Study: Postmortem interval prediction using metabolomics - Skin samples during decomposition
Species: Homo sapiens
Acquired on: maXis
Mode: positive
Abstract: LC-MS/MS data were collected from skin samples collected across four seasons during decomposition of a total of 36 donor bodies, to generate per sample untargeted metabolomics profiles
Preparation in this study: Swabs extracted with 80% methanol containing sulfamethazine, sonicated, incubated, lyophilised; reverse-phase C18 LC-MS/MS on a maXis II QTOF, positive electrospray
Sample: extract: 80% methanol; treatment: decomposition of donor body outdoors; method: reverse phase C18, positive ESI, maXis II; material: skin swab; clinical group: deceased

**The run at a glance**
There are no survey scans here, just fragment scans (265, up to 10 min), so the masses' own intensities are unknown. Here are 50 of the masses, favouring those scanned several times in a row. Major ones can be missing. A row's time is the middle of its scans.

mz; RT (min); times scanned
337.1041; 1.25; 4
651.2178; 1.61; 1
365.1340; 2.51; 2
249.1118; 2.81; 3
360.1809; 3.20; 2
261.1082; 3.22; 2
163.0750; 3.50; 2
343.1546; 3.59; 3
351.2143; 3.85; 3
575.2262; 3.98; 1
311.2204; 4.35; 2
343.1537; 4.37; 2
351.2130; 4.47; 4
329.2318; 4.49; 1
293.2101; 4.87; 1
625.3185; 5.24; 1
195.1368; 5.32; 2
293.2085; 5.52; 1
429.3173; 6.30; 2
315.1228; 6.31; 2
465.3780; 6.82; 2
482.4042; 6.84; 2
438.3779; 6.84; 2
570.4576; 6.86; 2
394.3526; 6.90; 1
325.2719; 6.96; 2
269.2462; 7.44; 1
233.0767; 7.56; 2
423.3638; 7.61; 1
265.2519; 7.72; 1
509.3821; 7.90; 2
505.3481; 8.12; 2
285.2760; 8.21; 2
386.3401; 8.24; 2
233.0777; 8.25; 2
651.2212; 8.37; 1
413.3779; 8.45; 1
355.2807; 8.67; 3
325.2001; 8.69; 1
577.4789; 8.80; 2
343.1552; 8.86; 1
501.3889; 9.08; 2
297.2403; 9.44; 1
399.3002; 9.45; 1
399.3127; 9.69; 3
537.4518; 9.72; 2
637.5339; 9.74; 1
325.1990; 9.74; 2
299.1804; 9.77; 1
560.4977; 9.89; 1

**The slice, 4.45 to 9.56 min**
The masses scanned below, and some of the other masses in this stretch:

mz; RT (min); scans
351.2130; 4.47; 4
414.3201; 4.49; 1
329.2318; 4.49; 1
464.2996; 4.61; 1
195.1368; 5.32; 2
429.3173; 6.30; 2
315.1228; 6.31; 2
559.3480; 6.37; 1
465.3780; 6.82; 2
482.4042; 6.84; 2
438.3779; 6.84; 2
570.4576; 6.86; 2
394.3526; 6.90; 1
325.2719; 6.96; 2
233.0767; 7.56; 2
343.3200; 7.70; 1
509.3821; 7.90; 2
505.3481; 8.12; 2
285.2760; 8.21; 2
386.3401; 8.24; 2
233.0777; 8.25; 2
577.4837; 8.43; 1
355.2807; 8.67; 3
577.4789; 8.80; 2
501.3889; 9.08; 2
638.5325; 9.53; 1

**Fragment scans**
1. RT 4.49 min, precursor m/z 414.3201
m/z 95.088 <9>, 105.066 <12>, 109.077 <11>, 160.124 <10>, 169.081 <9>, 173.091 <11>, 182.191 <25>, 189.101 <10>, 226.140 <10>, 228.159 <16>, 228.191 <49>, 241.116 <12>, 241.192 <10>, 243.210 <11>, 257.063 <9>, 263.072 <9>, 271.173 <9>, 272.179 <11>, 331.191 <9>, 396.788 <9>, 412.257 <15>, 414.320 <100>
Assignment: Ion formula C23H44NO5+; adduct and structure open. This scan alone may not settle the call.

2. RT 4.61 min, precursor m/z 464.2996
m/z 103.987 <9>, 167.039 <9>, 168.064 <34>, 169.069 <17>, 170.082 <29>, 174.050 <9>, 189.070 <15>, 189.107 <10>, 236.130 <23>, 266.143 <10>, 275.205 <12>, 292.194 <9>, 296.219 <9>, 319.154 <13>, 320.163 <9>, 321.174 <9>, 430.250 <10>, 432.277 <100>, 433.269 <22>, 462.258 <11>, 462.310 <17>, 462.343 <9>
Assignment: Precursor loses CH4O to 432.277.

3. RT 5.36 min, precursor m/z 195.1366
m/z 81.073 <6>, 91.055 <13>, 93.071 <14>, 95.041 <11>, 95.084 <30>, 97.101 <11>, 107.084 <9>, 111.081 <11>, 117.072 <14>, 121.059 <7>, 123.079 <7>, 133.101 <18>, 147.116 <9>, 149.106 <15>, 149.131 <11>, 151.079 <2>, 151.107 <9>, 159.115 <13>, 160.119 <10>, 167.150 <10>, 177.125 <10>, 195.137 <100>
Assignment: Ion formula C12H19O2+; adduct and structure open. Estimated probability 0.95.
Candidates for C12H18O2 [M+H]+, with the chance of each:
- 24% Cnidilide, CCCCC1OC(=O)C2C=CCCC12
- 5% 9,11-dimethyl-2-oxaspiro[5.5]undec-8-en-3-one, CC1=CCC2(CCC(=O)OC2)C(C)C1
- 4% 3-(cyclohexylmethylidene)-5-methyloxolan-2-one, CC1CC(=CC2CCCCC2)C(=O)O1
- 67% other
Assigned peaks:
- 91.055: C7H7+
- 93.071: C7H9+
- 95.084: C7H11+
- 97.101: C7H13+
- 107.084: C8H11+
- 111.081: C7H11O+
- 123.079: C8H11O+
- 133.101: C10H13+
- 147.116: C11H15+
- 159.115: C12H15+
- 195.137: C12H19O2+ (precursor)

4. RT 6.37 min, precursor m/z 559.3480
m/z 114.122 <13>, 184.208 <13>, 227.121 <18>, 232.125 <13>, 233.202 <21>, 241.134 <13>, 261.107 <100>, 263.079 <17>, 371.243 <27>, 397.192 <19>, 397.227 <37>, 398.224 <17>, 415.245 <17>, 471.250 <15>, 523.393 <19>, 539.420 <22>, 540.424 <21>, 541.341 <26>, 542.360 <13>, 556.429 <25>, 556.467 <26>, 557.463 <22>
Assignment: Tentative composition C29H51O10+. This scan alone may not settle the call. Much of the strong signal is not assigned to this ion.

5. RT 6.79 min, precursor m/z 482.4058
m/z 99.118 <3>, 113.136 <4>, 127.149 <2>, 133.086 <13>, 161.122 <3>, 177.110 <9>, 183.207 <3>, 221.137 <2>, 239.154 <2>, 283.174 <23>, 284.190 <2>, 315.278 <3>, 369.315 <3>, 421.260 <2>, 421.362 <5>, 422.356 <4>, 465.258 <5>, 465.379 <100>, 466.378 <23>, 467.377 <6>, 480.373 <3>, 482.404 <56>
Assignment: Ion formula C25H56NO7+; adduct and structure open. Estimated probability 0.94. Likely class: Organooxygen compounds.
Assigned peaks:
- 283.174: C12H27O7+
- 465.379: C25H53O7+
- 466.378: C24H52NO7+
- 482.404: C25H56NO7+ (precursor)

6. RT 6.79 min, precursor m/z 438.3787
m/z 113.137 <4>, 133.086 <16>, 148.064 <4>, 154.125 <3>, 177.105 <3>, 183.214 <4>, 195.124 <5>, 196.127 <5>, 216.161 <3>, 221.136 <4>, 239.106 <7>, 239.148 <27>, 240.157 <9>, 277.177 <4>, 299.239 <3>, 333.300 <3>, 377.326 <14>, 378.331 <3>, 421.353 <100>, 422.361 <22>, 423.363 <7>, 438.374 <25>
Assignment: Ion C23H52NO6+, likely [M+NH4]+ of C23H48O6; structure open. Estimated probability 0.91. Likely class: Organooxygen compounds.
Candidates for C23H48O6 [M+NH4]+, with the chance of each:
- 37% 2-[2-[2-[2-(2-tridecoxyethoxy)ethoxy]ethoxy]ethoxy]ethanol, CCCCCCCCCCCCCOCCOCCOCCOCCOCCO
- 3% CCCCCCCCCCC(C)COCCOCCOCCOCCOCCO (in silico)
- 60% other
Assigned peaks:
- 195.124: C8H19O5+
- 239.148: C10H23O6+
- 377.326: C21H45O5+
- 421.353: C23H49O6+
- 438.374: C23H52NO6+ (precursor)

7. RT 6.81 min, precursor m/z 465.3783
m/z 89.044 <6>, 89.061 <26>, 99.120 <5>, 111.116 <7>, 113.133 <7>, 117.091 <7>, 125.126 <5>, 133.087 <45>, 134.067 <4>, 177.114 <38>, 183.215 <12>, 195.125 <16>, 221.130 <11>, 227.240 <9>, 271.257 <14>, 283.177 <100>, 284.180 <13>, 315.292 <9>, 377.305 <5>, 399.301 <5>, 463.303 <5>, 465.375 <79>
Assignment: Ion C25H53O7+, likely [M+H]+ of C25H52O7; structure open. Estimated probability 0.94.
Candidates for C25H52O7 [M+H]+, with the chance of each:
- 34% CCCCCCCCCCCCCOCCOCCOCCOCCOCCOCCO
- 13% CC(C)CCCCCCCCCCOCCOCCOCCOCCOCCOCCO
- 53% other
Assigned peaks:
- 111.116: C8H15+
- 113.133: C8H17+
- 117.091: C6H13O2+
- 195.125: C8H19O5+
- 283.177: C12H27O7+
- 315.292: C19H39O3+
- 377.305: C24H41O3+
- 465.375: C25H53O7+ (precursor)

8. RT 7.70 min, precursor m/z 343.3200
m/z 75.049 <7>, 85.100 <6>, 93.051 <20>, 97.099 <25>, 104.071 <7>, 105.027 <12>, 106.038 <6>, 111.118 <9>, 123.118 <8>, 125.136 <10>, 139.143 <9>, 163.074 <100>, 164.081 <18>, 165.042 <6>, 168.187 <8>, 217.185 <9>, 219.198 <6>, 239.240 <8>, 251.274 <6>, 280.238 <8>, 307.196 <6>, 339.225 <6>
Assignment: Tentative composition C21H43O3+.

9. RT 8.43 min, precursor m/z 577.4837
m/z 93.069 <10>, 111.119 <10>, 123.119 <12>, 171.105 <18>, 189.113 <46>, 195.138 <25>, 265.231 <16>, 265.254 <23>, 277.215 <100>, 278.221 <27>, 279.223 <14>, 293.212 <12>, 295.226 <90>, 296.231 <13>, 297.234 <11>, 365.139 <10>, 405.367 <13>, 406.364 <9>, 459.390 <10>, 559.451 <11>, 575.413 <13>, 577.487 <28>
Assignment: Ion formula C36H65O5+; adduct and structure open. Estimated probability 0.98.
Assigned peaks:
- 93.069: C7H9+
- 189.113: C9H17O4+
- 195.138: C12H19O2+
- 265.254: C18H33O+
- 277.215: C18H29O2+
- 293.212: C18H29O3+
- 295.226: C18H31O3+
- 577.487: C36H65O5+ (precursor)

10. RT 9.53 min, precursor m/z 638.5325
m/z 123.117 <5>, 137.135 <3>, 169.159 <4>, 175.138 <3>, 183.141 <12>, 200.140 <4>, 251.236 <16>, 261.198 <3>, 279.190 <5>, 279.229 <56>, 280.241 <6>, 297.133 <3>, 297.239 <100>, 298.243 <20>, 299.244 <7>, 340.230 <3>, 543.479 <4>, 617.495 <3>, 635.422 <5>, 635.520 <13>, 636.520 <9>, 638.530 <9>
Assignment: Tentative composition C38H72NO6+. Estimated probability 0.65.
Assigned peaks:
- 123.117: C9H15+
- 169.159: C11H21O+
- 251.236: C17H31O+
- 279.229: C18H31O2+
- 297.239: C18H33O3+
- 638.530: C38H72NO6+ (precursor)

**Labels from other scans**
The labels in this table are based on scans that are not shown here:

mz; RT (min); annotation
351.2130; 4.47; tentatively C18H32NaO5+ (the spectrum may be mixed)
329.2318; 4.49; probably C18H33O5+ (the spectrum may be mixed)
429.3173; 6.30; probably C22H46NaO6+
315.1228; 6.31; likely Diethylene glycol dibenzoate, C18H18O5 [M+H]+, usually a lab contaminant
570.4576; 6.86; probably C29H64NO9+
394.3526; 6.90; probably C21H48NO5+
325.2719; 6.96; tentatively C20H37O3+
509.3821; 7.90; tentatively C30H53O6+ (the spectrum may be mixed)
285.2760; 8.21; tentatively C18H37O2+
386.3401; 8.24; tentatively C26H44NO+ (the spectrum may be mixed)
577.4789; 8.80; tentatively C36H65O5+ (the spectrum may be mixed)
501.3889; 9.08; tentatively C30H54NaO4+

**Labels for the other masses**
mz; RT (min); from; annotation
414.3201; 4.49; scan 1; probably C23H44NO5+
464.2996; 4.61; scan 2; unlabelled
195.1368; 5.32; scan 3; C12H19O2+
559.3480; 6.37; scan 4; tentatively C29H51O10+ (the spectrum may be mixed)
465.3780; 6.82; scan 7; probably C25H52O7 [M+H]+
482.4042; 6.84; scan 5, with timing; probably [M+NH4]+ of the molecule that gives 465.3780 (C25H52O7)
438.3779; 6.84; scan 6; probably C23H48O6 [M+NH4]+
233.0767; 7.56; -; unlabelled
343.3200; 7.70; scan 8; tentatively C21H43O3+
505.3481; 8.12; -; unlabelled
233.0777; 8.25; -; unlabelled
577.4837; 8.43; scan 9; C36H65O5+
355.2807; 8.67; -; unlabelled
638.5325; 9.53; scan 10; tentatively C38H72NO6+

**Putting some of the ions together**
- At 6.82 min, 2 masses probably come from one molecule, C25H52O7: 465.3780 [M+H]+ and 482.4042 [M+NH4]+.